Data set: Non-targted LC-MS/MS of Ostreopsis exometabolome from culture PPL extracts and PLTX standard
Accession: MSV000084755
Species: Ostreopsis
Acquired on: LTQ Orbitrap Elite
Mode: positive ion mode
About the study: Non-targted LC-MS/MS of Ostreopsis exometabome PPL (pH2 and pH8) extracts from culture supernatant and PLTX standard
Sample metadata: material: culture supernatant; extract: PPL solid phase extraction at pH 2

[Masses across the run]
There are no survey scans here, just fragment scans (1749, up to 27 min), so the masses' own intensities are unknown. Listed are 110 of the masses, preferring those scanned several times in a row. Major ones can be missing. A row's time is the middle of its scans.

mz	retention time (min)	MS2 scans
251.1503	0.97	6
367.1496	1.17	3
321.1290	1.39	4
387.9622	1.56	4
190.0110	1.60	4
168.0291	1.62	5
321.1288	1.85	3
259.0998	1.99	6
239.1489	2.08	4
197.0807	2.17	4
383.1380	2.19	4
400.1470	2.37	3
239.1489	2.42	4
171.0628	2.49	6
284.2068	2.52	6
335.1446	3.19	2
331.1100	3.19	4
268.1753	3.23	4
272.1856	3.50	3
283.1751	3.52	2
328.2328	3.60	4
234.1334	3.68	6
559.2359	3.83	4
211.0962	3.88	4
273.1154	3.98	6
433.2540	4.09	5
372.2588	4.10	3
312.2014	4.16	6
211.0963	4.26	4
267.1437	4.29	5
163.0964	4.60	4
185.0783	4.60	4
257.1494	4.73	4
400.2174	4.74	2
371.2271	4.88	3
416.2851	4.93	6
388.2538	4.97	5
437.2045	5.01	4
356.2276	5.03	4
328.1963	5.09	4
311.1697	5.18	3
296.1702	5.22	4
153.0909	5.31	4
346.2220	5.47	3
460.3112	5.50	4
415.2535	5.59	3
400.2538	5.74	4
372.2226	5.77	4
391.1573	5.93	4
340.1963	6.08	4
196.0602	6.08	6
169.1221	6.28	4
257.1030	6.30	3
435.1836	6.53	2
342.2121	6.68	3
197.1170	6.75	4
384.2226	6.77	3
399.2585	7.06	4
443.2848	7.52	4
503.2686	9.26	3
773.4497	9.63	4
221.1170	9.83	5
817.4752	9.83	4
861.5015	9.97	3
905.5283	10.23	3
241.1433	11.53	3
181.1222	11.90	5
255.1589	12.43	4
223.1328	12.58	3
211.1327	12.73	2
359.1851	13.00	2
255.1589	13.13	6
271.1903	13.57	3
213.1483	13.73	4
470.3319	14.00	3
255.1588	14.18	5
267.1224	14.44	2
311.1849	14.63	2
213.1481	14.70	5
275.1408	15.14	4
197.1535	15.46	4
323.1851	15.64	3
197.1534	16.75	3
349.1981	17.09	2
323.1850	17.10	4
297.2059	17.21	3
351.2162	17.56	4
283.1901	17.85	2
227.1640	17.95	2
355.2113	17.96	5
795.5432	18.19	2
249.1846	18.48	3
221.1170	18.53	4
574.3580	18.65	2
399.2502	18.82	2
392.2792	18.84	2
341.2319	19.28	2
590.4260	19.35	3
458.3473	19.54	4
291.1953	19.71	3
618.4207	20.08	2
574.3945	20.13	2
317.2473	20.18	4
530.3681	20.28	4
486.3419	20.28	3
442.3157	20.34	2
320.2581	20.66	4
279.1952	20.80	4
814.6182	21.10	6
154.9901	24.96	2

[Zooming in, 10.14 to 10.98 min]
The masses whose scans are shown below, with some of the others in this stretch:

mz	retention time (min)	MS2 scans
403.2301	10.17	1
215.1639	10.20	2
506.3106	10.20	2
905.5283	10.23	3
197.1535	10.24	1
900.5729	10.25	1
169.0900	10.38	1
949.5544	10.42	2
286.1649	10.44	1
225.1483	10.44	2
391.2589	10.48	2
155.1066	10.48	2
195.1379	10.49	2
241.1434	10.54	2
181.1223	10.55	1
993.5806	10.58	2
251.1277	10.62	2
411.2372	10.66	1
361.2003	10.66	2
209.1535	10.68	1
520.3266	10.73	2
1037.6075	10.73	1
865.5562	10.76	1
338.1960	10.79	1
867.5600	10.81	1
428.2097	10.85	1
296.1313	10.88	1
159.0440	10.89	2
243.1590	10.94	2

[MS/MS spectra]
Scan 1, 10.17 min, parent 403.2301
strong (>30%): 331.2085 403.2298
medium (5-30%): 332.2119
Ion C18H36NaO8+, likely [M+Na]+ of C18H36O8; structure open.
Peak assignments: 331.2085 = C15H32NaO6+ (loss of C3H4O2) | 403.2298 = precursor
Ranked candidates for C18H36O8 [M+Na]+: CC(O)COC(C)COC(C)COC(C)COC(C)COCCC(=O)O 0.21 | CCC(C)COCCOCCOCCOCCOCCOCCC(=O)O 0.15 | CC(O)COC(C)COC(C)COC(C)COC(C)COC(C)C(=O)O (in silico) 0.03 | something else 0.61

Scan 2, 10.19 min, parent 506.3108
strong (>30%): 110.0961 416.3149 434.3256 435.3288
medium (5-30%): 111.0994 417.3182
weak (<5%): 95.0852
Ion formula probably C28H44NO7+.
Peak assignments: 95.0852 = C7H11+ | 110.0961 = C7H12N+ | 416.3149 = C26H42NO3+ (loss of C2H2O4) | 434.3256 = C26H44NO4+ (loss of C2O3)

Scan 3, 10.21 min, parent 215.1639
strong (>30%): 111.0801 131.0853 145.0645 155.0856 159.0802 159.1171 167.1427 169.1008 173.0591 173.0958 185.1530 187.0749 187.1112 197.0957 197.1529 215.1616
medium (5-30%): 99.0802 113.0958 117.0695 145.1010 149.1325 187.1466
Composition C12H23O3+; not identified further. This scan alone may not settle the call.

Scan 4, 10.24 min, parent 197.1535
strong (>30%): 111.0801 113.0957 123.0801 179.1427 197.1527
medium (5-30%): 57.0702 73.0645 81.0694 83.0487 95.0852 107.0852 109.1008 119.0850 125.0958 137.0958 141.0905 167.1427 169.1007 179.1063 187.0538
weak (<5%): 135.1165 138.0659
Composition C12H21O2+; not identified further.
Peak assignments: 57.0702 = C4H9+ | 73.0645 = C4H9O+ | 81.0694 = C6H9+ | 83.0487 = C5H7O+ | 95.0852 = C7H11+ | 107.0852 = C8H11+ (loss of C4H10O2) | 109.1008 = C8H13+ (loss of C4H8O2) | 111.0801 = C7H11O+ (loss of C5H10O) | 113.0957 = C7H13O+ (loss of C5H8O) | 119.0850 = C9H11+ | 123.0801 = C8H11O+ (loss of C4H10O) | 125.0958 = C8H13O+ (loss of C4H8O) | 135.1165 = C10H15+ (loss of C2H6O2) | 137.0958 = C9H13O+ (loss of C3H8O) | 141.0905 = C8H13O2+ (loss of C4H8) | 167.1427 = C11H19O+ (loss of CH2O) | 179.1427 = C12H19O+ (loss of H2O) | 197.1527 = precursor

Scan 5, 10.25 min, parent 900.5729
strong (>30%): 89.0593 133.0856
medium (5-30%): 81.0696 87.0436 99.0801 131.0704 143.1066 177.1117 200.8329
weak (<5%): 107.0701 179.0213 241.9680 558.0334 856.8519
Ion formula probably C40H86NO20+.
Peak assignments: 81.0696 = C6H9+ | 87.0436 = C4H7O2+ | 89.0593 = C4H9O2+ | 99.0801 = C6H11O+ | 107.0701 = C4H11O3+ | 131.0704 = C6H11O3+ | 133.0856 = C6H13O3+ | 143.1066 = C8H15O2+ | 177.1117 = C8H17O4+

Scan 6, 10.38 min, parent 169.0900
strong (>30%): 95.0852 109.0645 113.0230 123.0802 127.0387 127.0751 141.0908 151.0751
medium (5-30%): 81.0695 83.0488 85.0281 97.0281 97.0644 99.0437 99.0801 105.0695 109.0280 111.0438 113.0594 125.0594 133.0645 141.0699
Small ions: 141.0699 C11H9+, 95.0852 C7H11+. Formula: undetermined. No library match.

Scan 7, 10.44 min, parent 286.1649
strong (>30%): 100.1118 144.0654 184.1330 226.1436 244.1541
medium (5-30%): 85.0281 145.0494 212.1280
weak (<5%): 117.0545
Composition C14H24NO5+; not identified further.
Peak assignments: 85.0281 = C4H5O2+ | 100.1118 = C6H14N+ | 117.0545 = C5H9O3+ | 144.0654 = C6H10NO3+ | 145.0494 = C6H9O4+ | 184.1330 = C10H18NO2+ | 212.1280 = C11H18NO3+ (loss of C3H6O2) | 226.1436 = C12H20NO3+ (loss of C2H4O2) | 244.1541 = C12H22NO4+ (loss of C2H2O)

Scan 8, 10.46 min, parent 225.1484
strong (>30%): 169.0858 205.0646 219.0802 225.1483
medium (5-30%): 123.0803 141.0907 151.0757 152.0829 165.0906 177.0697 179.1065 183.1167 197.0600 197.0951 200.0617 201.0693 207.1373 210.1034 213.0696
Ion C13H21O3+, likely [M+H]+ of C13H20O3; structure open.

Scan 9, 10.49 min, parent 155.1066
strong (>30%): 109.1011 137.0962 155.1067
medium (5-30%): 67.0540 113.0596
Ion C9H15O2+, likely [M+H]+ of C9H14O2; structure open.
Peak assignments: 67.0540 = C5H7+ (loss of C4H8O2) | 109.1011 = C8H13+ (loss of CH2O2) | 113.0596 = C6H9O2+ (loss of C3H6) | 137.0962 = C9H13O+ (loss of H2O) | 155.1067 = precursor
Ranked candidates for C9H14O2 [M+H]+: 2-nonen-4-olide, CCCCCC1C=CC(=O)O1 0.43 | 2-butan-2-yl-2,3-dihydropyran-6-one, CCC(C)C1CC=CC(=O)O1 0.05 | 2-butyl-3-methyl-2H-furan-5-one, CCCCC1OC(=O)C=C1C 0.03 | something else 0.49

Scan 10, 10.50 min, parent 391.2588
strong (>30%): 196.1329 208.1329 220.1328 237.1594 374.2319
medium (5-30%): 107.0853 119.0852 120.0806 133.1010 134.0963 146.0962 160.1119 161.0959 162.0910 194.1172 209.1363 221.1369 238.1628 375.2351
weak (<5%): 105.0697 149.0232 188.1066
Composition C22H35N2O4+; not identified further.
Peak assignments: 105.0697 = C8H9+ | 107.0853 = C8H11+ | 119.0852 = C9H11+ | 120.0806 = C8H10N+ | 133.1010 = C10H13+ | 134.0963 = C9H12N+ | 146.0962 = C10H12N+ | 149.0232 = C8H5O3+ | 160.1119 = C11H14N+ | 161.0959 = C11H13O+ | 162.0910 = C10H12NO+ | 188.1066 = C12H14NO+ | 194.1172 = C11H16NO2+ | 196.1329 = C11H18NO2+ | 208.1329 = C12H18NO2+ | 220.1328 = C13H18NO2+ | 237.1594 = C13H21N2O2+ | 374.2319 = C22H32NO4+ (loss of NH3)

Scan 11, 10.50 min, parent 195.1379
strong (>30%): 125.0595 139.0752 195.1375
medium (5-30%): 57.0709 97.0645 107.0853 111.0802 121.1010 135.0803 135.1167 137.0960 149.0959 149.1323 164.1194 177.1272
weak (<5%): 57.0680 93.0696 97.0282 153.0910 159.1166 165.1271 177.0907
Composition C12H19O2+; not identified further.
Peak assignments: 93.0696 = C7H9+ | 97.0282 = C5H5O2+ (loss of C7H14) | 97.0645 = C6H9O+ (loss of C6H10O) | 107.0853 = C8H11+ (loss of C4H8O2) | 111.0802 = C7H11O+ (loss of C5H8O) | 121.1010 = C9H13+ (loss of C3H6O2) | 125.0595 = C7H9O2+ (loss of C5H10) | 135.0803 = C9H11O+ (loss of C3H8O) | 135.1167 = C10H15+ (loss of C2H4O2) | 137.0960 = C9H13O+ (loss of C3H6O) | 139.0752 = C8H11O2+ (loss of C4H8) | 149.0959 = C10H13O+ (loss of C2H6O) | 149.1323 = C11H17+ (loss of CH2O2) | 153.0910 = C9H13O2+ (loss of C3H6) | 159.1166 = C12H15+ (loss of 2 H2O) | 164.1194 = C11H16O+• | 165.1271 = C11H17O+ (loss of CH2O) | 177.1272 = C12H17O+ (loss of H2O) | 195.1375 = precursor

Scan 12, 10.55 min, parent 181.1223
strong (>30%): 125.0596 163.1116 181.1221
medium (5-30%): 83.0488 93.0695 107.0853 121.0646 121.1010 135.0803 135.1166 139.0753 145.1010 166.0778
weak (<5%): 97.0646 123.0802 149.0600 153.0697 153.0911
Ion C11H17O2+, likely [M+H]+ of C11H16O2; structure open.
Peak assignments: 83.0488 = C5H7O+ (loss of C6H10O) | 93.0695 = C7H9+ (loss of C4H8O2) | 97.0646 = C6H9O+ (loss of C5H8O) | 107.0853 = C8H11+ (loss of C3H6O2) | 121.0646 = C8H9O+ (loss of C3H8O) | 121.1010 = C9H13+ (loss of C2H4O2) | 123.0802 = C8H11O+ (loss of C3H6O) | 125.0596 = C7H9O2+ (loss of C4H8) | 135.0803 = C9H11O+ (loss of C2H6O) | 135.1166 = C10H15+ (loss of CH2O2) | 139.0753 = C8H11O2+ (loss of C3H6) | 145.1010 = C11H13+ (loss of 2 H2O) | 153.0911 = C9H13O2+ (loss of C2H4) | 163.1116 = C11H15O+ (loss of H2O) | 181.1221 = precursor
Ranked candidates for C11H16O2 [M+H]+: Dihydroactinidiolide, CC1(C)CCCC2(C)OC(=O)C=C12 0.18 | 4-(4-methylpent-3-enyl)-2,3-dihydropyran-6-one, CC(C)=CCCC1=CC(=O)OCC1 0.05 | something else 0.77

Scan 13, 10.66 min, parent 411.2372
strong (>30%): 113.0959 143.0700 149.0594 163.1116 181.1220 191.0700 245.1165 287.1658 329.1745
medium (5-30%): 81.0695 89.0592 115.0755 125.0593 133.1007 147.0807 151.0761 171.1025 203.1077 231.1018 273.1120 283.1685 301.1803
Ion formula probably C22H35O7+.
Peak assignments: 81.0695 = C6H9+ | 89.0592 = C4H9O2+ | 113.0959 = C7H13O+ | 115.0755 = C6H11O2+ | 125.0593 = C7H9O2+ | 133.1007 = C10H13+ | 143.0700 = C7H11O3+ | 147.0807 = C10H11O+ | 149.0594 = C9H9O2+ | 163.1116 = C11H15O+ | 181.1220 = C11H17O2+ | 191.0700 = C11H11O3+ | 283.1685 = C19H23O2+ | 329.1745 = C20H25O4+
Ranked candidates for C22H34O7 [M+H]+: Javanicin C, COC1=CCC2CC3OC(OC)CC4C(C)(O)C(OC)C(O)C(C2(C)C1=O)C34C 0.14 | something else 0.86

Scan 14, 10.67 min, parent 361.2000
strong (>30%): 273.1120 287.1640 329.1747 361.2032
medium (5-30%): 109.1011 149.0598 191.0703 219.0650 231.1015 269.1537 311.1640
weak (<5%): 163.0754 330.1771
Composition C21H29O5+; not identified further.
Peak assignments: 109.1011 = C8H13+ | 149.0598 = C9H9O2+ | 163.0754 = C10H11O2+ | 191.0703 = C11H11O3+ | 219.0650 = C12H11O4+ | 231.1015 = C14H15O3+ | 269.1537 = C18H21O2+ (loss of C3H8O3) | 273.1120 = C16H17O4+ (loss of C5H12O) | 287.1640 = C18H23O3+ (loss of C3H6O2) | 311.1640 = C20H23O3+ | 329.1747 = C20H25O4+ (loss of CH4O) | 361.2032 = precursor

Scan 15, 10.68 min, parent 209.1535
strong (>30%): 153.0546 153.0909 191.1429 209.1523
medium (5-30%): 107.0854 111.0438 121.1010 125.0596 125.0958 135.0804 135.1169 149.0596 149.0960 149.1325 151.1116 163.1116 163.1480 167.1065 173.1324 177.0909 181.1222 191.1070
Composition C13H21O2+; not identified further.
Peak assignments: 107.0854 = C8H11+ | 111.0438 = C6H7O2+ (loss of C7H14) | 121.1010 = C9H13+ (loss of C4H8O2) | 125.0596 = C7H9O2+ (loss of C6H12) | 125.0958 = C8H13O+ (loss of C5H8O) | 135.0804 = C9H11O+ (loss of C4H10O) | 135.1169 = C10H15+ (loss of C3H6O2) | 149.0960 = C10H13O+ (loss of C3H8O) | 149.1325 = C11H17+ (loss of C2H4O2) | 151.1116 = C10H15O+ (loss of C3H6O) | 153.0909 = C9H13O2+ (loss of C4H8) | 163.1116 = C11H15O+ (loss of C2H6O) | 163.1480 = C12H19+ (loss of CH2O2) | 167.1065 = C10H15O2+ (loss of C3H6) | 173.1324 = C13H17+ (loss of 2 H2O) | 181.1222 = C11H17O2+ (loss of C2H4) | 191.1429 = C13H19O+ (loss of H2O) | 209.1523 = precursor

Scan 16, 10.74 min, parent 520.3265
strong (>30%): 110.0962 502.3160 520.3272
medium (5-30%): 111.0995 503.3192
Composition C29H46NO7+; not identified further.
Peak assignments: 110.0962 = C7H12N+ | 502.3160 = C29H44NO6+ (loss of H2O) | 520.3272 = precursor

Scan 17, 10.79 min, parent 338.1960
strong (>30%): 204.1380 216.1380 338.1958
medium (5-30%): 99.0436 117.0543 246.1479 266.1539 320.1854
Composition C18H28NO5+; not identified further.
Peak assignments: 99.0436 = C5H7O2+ | 117.0543 = C5H9O3+ | 204.1380 = C13H18NO+ | 216.1380 = C14H18NO+ | 246.1479 = C15H20NO2+ (loss of C3H8O3) | 266.1539 = C18H20NO+ | 320.1854 = C18H26NO4+ (loss of H2O) | 338.1958 = precursor

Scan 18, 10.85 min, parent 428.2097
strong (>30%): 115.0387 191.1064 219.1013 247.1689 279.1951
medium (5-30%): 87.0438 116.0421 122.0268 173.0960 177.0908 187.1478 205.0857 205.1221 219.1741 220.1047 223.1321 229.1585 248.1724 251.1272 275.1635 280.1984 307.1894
Ion formula probably C21H34NO6S+.
Peak assignments: 87.0438 = C4H7O2+ | 115.0387 = C5H7O3+ | 122.0268 = C3H8NO2S+ | 173.0960 = C12H13O+ | 177.0908 = C11H13O2+ | 187.1478 = C14H19+ | 191.1064 = C12H15O2+ | 205.0857 = C12H13O3+ | 205.1221 = C13H17O2+ | 219.1013 = C13H15O3+ | 219.1741 = C15H23O+ | 223.1321 = C13H19O3+ | 229.1585 = C16H21O+ | 247.1689 = C16H23O2+ | 251.1272 = C14H19O4+ | 275.1635 = C17H23O3+ | 279.1951 = C17H27O3+ | 307.1894 = C18H27O4+

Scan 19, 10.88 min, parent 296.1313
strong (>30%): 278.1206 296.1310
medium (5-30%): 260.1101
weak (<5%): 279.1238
Ion C15H22NO3S+, likely [M+H]+ of C15H21NO3S; structure open.
Peak assignments: 260.1101 = C15H18NOS+ (loss of 2 H2O) | 278.1206 = C15H20NO2S+ (loss of H2O) | 296.1310 = precursor

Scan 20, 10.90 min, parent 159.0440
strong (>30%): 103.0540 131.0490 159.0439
Composition C10H7O2+; not identified further.
Peak assignments: 103.0540 = C8H7+ (loss of C2O2) | 131.0490 = C9H7O+ (loss of CO) | 159.0439 = precursor

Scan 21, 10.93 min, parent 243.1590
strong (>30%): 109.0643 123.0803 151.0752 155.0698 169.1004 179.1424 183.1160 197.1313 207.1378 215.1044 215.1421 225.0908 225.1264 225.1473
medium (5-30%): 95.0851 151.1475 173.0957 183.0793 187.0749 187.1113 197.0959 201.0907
Ion C13H23O4+, likely [M+H]+ of C13H22O4; structure open.

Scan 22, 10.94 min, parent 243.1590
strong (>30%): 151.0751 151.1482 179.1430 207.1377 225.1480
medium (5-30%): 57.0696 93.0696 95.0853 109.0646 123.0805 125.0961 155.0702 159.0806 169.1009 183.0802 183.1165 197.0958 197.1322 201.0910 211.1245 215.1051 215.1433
Composition C13H23O4+; not identified further.
Peak assignments: 57.0696 = C4H9+ | 93.0696 = C7H9+ | 95.0853 = C7H11+ | 109.0646 = C7H9O+ | 123.0805 = C8H11O+ | 125.0961 = C8H13O+ | 151.1482 = C11H19+ (loss of C2H4O4) | 155.0702 = C8H11O3+ (loss of C5H12O) | 159.0806 = C11H11O+ | 179.1430 = C12H19O+ (loss of CH2O2 + H2O) | 207.1377 = C13H19O2+ (loss of 2 H2O) | 225.1480 = C13H21O3+ (loss of H2O)

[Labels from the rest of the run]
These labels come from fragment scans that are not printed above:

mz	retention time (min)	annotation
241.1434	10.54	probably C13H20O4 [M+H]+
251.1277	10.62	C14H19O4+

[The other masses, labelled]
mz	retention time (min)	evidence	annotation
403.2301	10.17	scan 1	probably C18H36O8 [M+Na]+
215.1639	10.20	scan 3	probably C12H23O3+
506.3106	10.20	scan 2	tentatively C28H44NO7+
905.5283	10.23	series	likely an ethoxylated polymer, one of a series with steps of C2H4O
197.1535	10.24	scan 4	C12H21O2+
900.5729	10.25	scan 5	tentatively C40H86NO20+, in a PEG-type series, so probably a contaminant
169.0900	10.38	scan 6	unlabelled
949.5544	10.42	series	likely an ethoxylated polymer, one of a series with steps of C2H4O
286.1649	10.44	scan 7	C14H24NO5+
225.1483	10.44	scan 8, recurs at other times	probably C13H20O3 [M+H]+ (perhaps background, or a peak's tail)
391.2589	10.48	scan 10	C22H35N2O4+
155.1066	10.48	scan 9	probably C9H14O2 [M+H]+
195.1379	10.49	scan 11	C12H19O2+
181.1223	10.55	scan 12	probably C11H16O2 [M+H]+
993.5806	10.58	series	likely an ethoxylated polymer, one of a series with steps of C2H4O
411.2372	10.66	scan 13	tentatively C22H35O7+
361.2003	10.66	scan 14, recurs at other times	C21H29O5+ (perhaps background, or a peak's tail)
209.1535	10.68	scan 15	C13H21O2+
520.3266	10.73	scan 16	C29H46NO7+
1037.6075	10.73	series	likely an ethoxylated polymer, one of a series with steps of C2H4O
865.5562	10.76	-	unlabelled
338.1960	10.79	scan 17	C18H28NO5+
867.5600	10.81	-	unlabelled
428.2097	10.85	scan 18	tentatively C21H34NO6S+
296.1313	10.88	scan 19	probably C15H21NO3S [M+H]+
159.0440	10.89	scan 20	C10H7O2+
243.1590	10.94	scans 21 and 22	probably C13H22O4 [M+H]+